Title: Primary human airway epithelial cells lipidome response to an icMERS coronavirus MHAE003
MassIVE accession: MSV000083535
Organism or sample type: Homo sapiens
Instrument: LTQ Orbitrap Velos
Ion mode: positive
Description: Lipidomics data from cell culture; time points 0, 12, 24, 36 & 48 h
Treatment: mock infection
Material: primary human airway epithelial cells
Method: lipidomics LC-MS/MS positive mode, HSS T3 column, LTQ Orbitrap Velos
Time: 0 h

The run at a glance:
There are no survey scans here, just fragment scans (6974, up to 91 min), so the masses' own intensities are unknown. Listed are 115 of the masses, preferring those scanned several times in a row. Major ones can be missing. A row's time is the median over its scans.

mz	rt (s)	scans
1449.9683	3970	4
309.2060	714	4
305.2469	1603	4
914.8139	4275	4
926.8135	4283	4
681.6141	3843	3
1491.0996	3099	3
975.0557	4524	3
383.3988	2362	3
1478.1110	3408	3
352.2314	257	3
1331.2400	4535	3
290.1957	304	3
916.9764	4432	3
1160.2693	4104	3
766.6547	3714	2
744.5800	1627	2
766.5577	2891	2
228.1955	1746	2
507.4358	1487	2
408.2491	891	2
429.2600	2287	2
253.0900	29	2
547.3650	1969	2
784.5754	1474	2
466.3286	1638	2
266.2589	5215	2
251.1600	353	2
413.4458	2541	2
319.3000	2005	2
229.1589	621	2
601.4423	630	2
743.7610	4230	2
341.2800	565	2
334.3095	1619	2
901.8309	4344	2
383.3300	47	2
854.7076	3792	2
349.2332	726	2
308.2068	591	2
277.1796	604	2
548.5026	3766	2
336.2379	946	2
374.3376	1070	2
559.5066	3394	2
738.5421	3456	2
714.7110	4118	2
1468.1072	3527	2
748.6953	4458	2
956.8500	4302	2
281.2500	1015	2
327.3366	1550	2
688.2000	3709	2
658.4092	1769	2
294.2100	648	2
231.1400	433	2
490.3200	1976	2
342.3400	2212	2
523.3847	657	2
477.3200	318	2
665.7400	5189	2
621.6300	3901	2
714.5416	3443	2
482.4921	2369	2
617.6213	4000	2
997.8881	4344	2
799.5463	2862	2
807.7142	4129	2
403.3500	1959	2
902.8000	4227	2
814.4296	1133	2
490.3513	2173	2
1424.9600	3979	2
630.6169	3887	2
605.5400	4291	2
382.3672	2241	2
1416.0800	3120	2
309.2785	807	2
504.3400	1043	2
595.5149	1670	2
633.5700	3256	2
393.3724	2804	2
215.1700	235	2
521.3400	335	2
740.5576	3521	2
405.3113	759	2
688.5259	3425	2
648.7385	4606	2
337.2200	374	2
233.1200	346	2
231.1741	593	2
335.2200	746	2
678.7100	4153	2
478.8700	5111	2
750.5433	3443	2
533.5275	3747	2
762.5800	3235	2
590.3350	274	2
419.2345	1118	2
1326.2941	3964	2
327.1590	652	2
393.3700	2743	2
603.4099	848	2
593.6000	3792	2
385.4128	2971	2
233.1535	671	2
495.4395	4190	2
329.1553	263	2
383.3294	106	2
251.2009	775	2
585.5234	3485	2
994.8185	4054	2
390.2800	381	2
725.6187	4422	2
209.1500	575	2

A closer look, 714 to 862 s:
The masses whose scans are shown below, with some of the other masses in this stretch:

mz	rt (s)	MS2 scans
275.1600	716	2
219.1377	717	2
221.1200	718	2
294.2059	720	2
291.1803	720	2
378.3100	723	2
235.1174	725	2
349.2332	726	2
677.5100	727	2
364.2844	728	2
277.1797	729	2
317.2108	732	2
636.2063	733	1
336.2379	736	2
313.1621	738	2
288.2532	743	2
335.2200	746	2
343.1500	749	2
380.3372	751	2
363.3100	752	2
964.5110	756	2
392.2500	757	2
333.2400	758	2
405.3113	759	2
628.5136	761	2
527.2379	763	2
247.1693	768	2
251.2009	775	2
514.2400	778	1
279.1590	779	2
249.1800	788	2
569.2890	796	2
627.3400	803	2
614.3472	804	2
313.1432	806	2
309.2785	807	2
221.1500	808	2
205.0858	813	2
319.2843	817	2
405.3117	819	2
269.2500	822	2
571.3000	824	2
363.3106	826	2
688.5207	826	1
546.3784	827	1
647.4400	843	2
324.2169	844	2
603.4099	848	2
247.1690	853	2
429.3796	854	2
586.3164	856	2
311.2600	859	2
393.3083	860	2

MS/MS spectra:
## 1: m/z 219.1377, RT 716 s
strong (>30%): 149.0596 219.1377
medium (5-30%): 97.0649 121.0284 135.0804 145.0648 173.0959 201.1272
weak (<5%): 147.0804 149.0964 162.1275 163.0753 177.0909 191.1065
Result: Ion formula C14H19O2+; adduct and structure open. Confidence 1.00.
Peak assignments: 97.0649 C6H9O+; 121.0284 C7H5O2+ (C7H14 lost); 135.0804 C9H11O+ (C5H8O lost); 145.0648 C10H9O+ (C4H10O lost); 149.0596 C9H9O2+ (C5H10 lost); 173.0959 C12H13O+ (C2H6O lost); 177.0909 C11H13O2+ (C3H6 lost); 191.1065 C12H15O2+ (C2H4 lost); 201.1272 C14H17O+ (H2O lost); 219.1377 C14H19O2+ (precursor)

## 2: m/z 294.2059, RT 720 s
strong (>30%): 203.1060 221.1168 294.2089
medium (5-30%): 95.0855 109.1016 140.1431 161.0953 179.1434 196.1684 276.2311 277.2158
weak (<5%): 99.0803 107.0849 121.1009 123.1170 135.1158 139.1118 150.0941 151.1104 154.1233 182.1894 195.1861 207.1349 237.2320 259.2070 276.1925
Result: C17H28NO3+; most likely C17H24O3 as [M+NH4]+. No structure assigned. Confidence 0.76. Likely class: Benzene and substituted derivatives.
Peak assignments: 95.0855 C7H11+; 109.1016 C8H13+; 121.1009 C9H13+; 123.1170 C9H15+; 161.0953 C11H13O+; 179.1434 C12H19O+; 196.1684 C12H22NO+ (C5H6O2 lost); 221.1168 C13H17O3+ (C4H11N lost); 294.2089 C17H28NO3+ (precursor)

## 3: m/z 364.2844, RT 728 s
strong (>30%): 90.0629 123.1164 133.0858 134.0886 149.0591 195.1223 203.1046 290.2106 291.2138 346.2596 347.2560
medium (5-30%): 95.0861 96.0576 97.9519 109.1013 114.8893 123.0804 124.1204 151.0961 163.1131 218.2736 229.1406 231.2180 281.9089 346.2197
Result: Ion formula C22H38NO3+; adduct and structure open. Confidence 0.94.
Peak assignments: 95.0861 C7H11+; 109.1013 C8H13+; 123.0804 C8H11O+; 123.1164 C9H15+; 149.0591 C9H9O2+; 290.2106 C18H28NO2+ (C4H10O lost); 347.2560 C22H35O3+ (NH3 lost)

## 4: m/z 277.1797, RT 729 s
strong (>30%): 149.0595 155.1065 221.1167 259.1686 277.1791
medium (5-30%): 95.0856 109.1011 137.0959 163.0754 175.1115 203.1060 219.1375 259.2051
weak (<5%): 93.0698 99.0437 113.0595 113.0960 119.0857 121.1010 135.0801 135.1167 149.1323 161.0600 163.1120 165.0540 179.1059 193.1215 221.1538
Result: Ion formula C17H25O3+; adduct and structure open. Confidence 0.97.
Peak assignments: 93.0698 C7H9+; 95.0856 C7H11+; 99.0437 C5H7O2+; 109.1011 C8H13+; 113.0595 C6H9O2+; 113.0960 C7H13O+; 119.0857 C9H11+; 121.1010 C9H13+; 135.0801 C9H11O+; 135.1167 C10H15+; 137.0959 C9H13O+; 149.0595 C9H9O2+; 149.1323 C11H17+; 155.1065 C9H15O2+; 161.0600 C10H9O2+; 163.0754 C10H11O2+; 163.1120 C11H15O+; 165.0540 C9H9O3+; 175.1115 C12H15O+; 179.1059 C11H15O2+ (C6H10O lost); 193.1215 C12H17O2+ (C5H8O lost); 203.1060 C13H15O2+ (C4H10O lost); 219.1375 C14H19O2+ (C3H6O lost); 221.1167 C13H17O3+ (C4H8 lost); 221.1538 C14H21O2+ (C3H4O lost); 259.1686 C17H23O2+ (H2O lost); 277.1791 C17H25O3+ (precursor)

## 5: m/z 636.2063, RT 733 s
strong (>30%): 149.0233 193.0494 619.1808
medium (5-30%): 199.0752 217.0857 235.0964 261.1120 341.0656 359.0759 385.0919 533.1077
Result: C33H34NO12+; most likely C33H30O12 as [M+NH4]+. No structure assigned. Confidence 0.87.
Peak assignments: 149.0233 C8H5O3+; 193.0494 C10H9O4+; 199.0752 C13H11O2+; 217.0857 C13H13O3+; 235.0964 C13H15O4+; 261.1120 C15H17O4+; 341.0656 C18H13O7+; 359.0759 C18H15O8+; 385.0919 C20H17O8+; 533.1077 C28H21O11+; 619.1808 C33H31O12+ (NH3 lost)

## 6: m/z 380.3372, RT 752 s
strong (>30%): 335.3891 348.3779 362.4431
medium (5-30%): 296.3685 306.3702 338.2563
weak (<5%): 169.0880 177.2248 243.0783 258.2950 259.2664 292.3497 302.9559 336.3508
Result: Tentative composition C20H46NO5+. Another ion of the same compound would help confirm this. Much of the strong signal is not assigned to this ion.

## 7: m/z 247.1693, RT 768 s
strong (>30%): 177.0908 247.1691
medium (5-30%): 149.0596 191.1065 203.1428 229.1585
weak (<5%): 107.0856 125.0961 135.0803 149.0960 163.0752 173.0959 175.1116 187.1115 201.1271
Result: Ion formula C16H23O2+; adduct and structure open. Confidence 1.00.
Peak assignments: 125.0961 C8H13O+; 149.0596 C9H9O2+ (C7H14 lost); 149.0960 C10H13O+ (C6H10O lost); 173.0959 C12H13O+ (C4H10O lost); 175.1116 C12H15O+ (C4H8O lost); 177.0908 C11H13O2+ (C5H10 lost); 191.1065 C12H15O2+ (C4H8 lost); 201.1271 C14H17O+ (C2H6O lost); 203.1428 C14H19O+ (C2H4O lost); 229.1585 C16H21O+ (H2O lost); 247.1691 C16H23O2+ (precursor)

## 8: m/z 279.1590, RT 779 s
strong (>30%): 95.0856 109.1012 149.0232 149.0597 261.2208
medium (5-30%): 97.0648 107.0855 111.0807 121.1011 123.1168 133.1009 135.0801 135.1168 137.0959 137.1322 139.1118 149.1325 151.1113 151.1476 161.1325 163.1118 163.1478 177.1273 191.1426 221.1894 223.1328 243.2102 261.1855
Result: C16H23O4+; most likely C16H22O4 as [M+H]+. No structure assigned. Confidence 1.00. Likely class: Benzene and substituted derivatives.
Peak assignments: 95.0856 C7H11+; 97.0648 C6H9O+; 107.0855 C8H11+; 109.1012 C8H13+; 111.0807 C7H11O+; 121.1011 C9H13+; 123.1168 C9H15+; 133.1009 C10H13+; 135.0801 C9H11O+; 135.1168 C10H15+; 137.0959 C9H13O+; 137.1322 C10H17+; 139.1118 C9H15O+; 149.0232 C8H5O3+; 149.0597 C9H9O2+; 149.1325 C11H17+; 151.1113 C10H15O+; 151.1476 C11H19+; 161.1325 C12H17+; 163.1118 C11H15O+; 163.1478 C12H19+; 177.1273 C12H17O+; 191.1426 C13H19O+ (C3H4O3 lost); 223.1328 C13H19O3+ (C3H4O lost)
Ranked candidates for C16H22O4 [M+H]+: Dibutyl phthalate, CCCCOC(=O)c1ccccc1C(=O)OCCCC (0.17); Diisobutyl phthalate, CC(C)COC(=O)c1ccccc1C(=O)OCC(C)C (0.06); MEHP, CCCCC(CC)COC(=O)c1ccccc1C(=O)O (0.05); Octyl hydrogen phthalate, CCCCCCCCOC(=O)c1ccccc1C(=O)O (0.05); none of these (0.67)

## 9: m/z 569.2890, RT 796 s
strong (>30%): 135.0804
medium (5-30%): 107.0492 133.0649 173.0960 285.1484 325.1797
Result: Tentatively CC(C)(c1ccc(O)cc1)c1ccc(OCC(O)COc2ccc(C(C)(C)c3ccc(OCC4CO4)cc3)cc2)cc1 or a related isomer (C36H40O6, [M+H]+). Confidence 0.51. Likely class: Benzene and substituted derivatives.
Peak assignments: 107.0492 C7H7O+; 133.0649 C9H9O+; 135.0804 C9H11O+; 173.0960 C12H13O+; 285.1484 C18H21O3+; 325.1797 C21H25O3+

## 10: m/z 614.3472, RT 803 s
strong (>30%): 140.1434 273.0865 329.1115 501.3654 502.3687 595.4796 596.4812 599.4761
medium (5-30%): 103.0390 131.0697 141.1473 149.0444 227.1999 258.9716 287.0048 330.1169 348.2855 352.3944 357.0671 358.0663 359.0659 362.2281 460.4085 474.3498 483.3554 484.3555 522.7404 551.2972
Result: Low-mass fragments fit 140.1434 C9H18N+, 103.0390 C4H7O3+. No confident formula. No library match.

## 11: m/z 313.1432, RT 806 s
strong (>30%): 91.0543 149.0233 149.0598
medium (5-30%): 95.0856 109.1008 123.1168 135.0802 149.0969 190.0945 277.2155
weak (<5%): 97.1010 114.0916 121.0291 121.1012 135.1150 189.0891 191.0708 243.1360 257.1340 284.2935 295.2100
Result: Tentatively Benzyl butyl phthalate, CCCCOC(=O)c1ccccc1C(=O)OCc1ccccc1 or a related isomer (C19H20O4, [M+H]+). Confidence 0.70. Likely class: Benzene and substituted derivatives.
Peak assignments: 91.0543 C7H7+; 95.0856 C7H11+; 97.1010 C7H13+; 109.1008 C8H13+; 123.1168 C9H15+; 135.0802 C9H11O+; 149.0233 C8H5O3+; 149.0598 C9H9O2+; 149.0969 C10H13O+

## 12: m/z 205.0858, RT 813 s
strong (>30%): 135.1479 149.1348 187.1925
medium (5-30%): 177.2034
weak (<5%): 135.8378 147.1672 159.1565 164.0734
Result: Ion formula C12H13O3+; adduct and structure open. This scan alone may not settle the call. Much of the strong signal is not assigned to this ion.

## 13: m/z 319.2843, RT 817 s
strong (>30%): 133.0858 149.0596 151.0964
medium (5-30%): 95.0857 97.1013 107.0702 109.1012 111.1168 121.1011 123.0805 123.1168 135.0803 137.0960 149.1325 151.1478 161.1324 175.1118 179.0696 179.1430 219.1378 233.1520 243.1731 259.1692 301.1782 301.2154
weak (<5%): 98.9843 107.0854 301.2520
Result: Tentatively Triethylene Glycol Monododecyl Ether, CCCCCCCCCCCCOCCOCCOCCO or a related isomer (C18H38O4, [M+H]+). Confidence 0.54. Likely class: Organooxygen compounds.
Peak assignments: 95.0857 C7H11+; 97.1013 C7H13+; 107.0702 C4H11O3+; 107.0854 C8H11+; 109.1012 C8H13+; 111.1168 C8H15+; 121.1011 C9H13+; 123.0805 C8H11O+; 123.1168 C9H15+; 137.0960 C9H13O+; 149.1325 C11H17+; 151.0964 C6H15O4+; 151.1478 C11H19+; 161.1324 C12H17+

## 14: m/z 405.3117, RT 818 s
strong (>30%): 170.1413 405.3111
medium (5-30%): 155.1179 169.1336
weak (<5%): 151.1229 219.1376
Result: Tentative composition C24H41N2O3+. This scan alone may not settle the call. Confidence 0.74.
Peak assignments: 155.1179 C8H15N2O+; 169.1336 C9H17N2O+; 219.1376 C14H19O2+; 405.3111 C24H41N2O3+ (precursor)

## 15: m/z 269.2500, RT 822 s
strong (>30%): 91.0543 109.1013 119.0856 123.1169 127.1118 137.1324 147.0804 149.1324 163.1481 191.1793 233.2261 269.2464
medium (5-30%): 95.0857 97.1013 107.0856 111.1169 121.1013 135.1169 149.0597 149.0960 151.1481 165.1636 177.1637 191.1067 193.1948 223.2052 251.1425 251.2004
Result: No confident formula. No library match.

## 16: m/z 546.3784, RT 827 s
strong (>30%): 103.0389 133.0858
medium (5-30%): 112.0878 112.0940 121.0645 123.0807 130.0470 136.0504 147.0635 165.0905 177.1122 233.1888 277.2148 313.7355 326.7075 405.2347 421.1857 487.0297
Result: Low-mass fragments fit 123.0807 C8H11O+, 103.0389 C4H7O3+. No confident formula. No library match.

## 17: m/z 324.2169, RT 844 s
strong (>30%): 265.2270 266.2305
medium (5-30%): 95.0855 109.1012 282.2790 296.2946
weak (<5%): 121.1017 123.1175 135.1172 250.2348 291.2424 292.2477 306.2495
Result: Tentative composition C18H30NO4+. This scan alone may not settle the call. Much of the strong signal is not assigned to this ion.

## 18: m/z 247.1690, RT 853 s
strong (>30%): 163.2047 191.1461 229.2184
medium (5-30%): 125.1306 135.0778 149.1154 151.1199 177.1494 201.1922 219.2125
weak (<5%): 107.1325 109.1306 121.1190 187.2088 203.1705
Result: Ion formula C16H23O2+; adduct and structure open. This scan alone may not settle the call. Much of the strong signal is not assigned to this ion.

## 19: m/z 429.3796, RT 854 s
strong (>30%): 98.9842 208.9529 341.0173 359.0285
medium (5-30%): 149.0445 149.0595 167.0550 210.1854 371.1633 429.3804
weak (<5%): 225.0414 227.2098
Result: Reads as siloxane background ion. Confidence 0.95.

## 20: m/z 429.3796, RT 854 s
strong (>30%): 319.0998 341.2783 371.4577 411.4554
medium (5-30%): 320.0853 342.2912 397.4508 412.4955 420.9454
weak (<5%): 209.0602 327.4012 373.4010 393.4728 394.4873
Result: Reads as siloxane background ion. This scan alone may not settle the call. Confidence 0.93.

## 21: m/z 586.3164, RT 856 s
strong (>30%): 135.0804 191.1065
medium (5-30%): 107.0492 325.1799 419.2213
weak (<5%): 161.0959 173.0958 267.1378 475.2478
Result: Tentatively CC(C)(c1ccc(O)cc1)c1ccc(OCC(O)COc2ccc(C(C)(C)c3ccc(OCC4CO4)cc3)cc2)cc1 (C36H40O6, [M+NH4]+). Confidence 0.57. Likely class: Benzene and substituted derivatives.
Peak assignments: 107.0492 C7H7O+; 135.0804 C9H11O+; 161.0959 C11H13O+; 191.1065 C12H15O2+; 267.1378 C18H19O2+; 325.1799 C21H25O3+; 419.2213 C27H31O4+
Ranked candidates for C36H40O6 [M+NH4]+: CC(C)(c1ccc(O)cc1)c1ccc(OCC(O)COc2ccc(C(C)(C)c3ccc(OCC4CO4)cc3)cc2)cc1 (0.57); CC1(C)c2ccc(cc2)OCC(O)COc2ccc(cc2)C(C)(C)c2ccc(cc2)OCC(O)COc2ccc1cc2 (0.12); none of these (0.31)

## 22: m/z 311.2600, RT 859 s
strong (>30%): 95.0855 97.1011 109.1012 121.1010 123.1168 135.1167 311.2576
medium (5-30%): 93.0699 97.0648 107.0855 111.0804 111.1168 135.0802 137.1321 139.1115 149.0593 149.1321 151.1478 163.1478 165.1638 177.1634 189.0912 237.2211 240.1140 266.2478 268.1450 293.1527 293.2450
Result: Low-mass fragments fit 165.1638 C12H21+, 123.1168 C9H15+, 111.1168 C8H15+, 109.1012 C8H13+, 107.0855 C8H11+, 97.1011 C7H13+, 95.0855 C7H11+, 93.0699 C7H9+. No confident formula. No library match.

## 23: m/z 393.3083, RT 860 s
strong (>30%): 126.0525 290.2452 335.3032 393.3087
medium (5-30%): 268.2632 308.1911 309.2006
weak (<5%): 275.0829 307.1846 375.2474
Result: Likely Myristamidopropyl betaine, CCCCCCCCCCCCCC(=O)NCCC[N+](C)(C)CC(=O)[O-] or a close isomer (C21H42N2O3, [M+Na]+). Confidence 0.73. Likely class: Carboxylic acids and derivatives.
Peak assignments: 126.0525 C4H9NNaO2+; 268.2632 C17H34NO+; 290.2452 C17H33NNaO+; 335.3032 C19H40N2NaO+ (C2H2O2 lost); 393.3087 C21H42N2NaO3+ (precursor)

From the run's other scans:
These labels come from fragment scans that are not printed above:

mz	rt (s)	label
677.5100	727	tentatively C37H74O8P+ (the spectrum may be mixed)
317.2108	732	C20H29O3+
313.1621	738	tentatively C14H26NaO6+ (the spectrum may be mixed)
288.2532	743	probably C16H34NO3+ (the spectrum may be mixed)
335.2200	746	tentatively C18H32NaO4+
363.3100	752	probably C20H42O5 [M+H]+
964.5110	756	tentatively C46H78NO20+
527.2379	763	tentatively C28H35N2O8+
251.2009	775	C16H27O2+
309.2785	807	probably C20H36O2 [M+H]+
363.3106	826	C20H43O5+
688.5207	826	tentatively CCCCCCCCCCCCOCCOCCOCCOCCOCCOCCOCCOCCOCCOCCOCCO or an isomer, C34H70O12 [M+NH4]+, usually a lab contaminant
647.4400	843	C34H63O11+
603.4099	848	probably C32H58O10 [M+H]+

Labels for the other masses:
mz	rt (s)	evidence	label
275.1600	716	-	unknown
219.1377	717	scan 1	C14H19O2+
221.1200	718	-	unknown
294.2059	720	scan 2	probably C17H24O3 [M+NH4]+
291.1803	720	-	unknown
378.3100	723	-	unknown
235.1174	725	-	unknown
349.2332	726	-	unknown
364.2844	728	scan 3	C22H38NO3+
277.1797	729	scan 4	C17H25O3+
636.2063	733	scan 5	probably C33H30O12 [M+NH4]+
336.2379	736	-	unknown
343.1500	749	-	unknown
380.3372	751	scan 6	tentatively C20H46NO5+ (the spectrum may be mixed)
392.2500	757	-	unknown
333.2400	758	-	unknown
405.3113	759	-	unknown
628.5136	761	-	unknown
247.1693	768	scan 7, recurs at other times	C16H23O2+ (perhaps background, or a peak's tail)
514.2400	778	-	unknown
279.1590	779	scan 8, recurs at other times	probably C16H22O4 [M+H]+ (perhaps background, or a peak's tail)
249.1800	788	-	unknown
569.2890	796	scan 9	tentatively CC(C)(c1ccc(O)cc1)c1ccc(OCC(O)COc2ccc(C(C)(C)c3ccc(OCC4CO4)cc3)cc2)cc1 or an isomer, C36H40O6 [M+H]+, usually a lab contaminant
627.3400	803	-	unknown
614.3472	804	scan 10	unknown
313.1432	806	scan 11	tentatively Benzyl butyl phthalate or an isomer, C19H20O4 [M+H]+, usually a lab contaminant
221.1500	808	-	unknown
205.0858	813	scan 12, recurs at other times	probably C12H13O3+ (the spectrum may be mixed) (perhaps background, or a peak's tail)
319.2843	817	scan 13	tentatively Triethylene Glycol Monododecyl Ether or an isomer, C18H38O4 [M+H]+, usually a lab contaminant
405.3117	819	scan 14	tentatively C24H41N2O3+
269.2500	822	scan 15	unknown
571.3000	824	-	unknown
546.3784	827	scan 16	unknown
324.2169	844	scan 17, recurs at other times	tentatively C18H30NO4+ (the spectrum may be mixed) (perhaps background, or a peak's tail)
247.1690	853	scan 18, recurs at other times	probably C16H23O2+ (the spectrum may be mixed) (perhaps background, or a peak's tail)
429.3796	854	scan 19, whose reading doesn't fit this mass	unknown
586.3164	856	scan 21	tentatively CC(C)(c1ccc(O)cc1)c1ccc(OCC(O)COc2ccc(C(C)(C)c3ccc(OCC4CO4)cc3)cc2)cc1, C36H40O6 [M+NH4]+, usually a lab contaminant
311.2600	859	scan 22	unknown
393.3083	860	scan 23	likely Myristamidopropyl betaine or an isomer, C21H42N2O3 [M+Na]+, usually a lab contaminant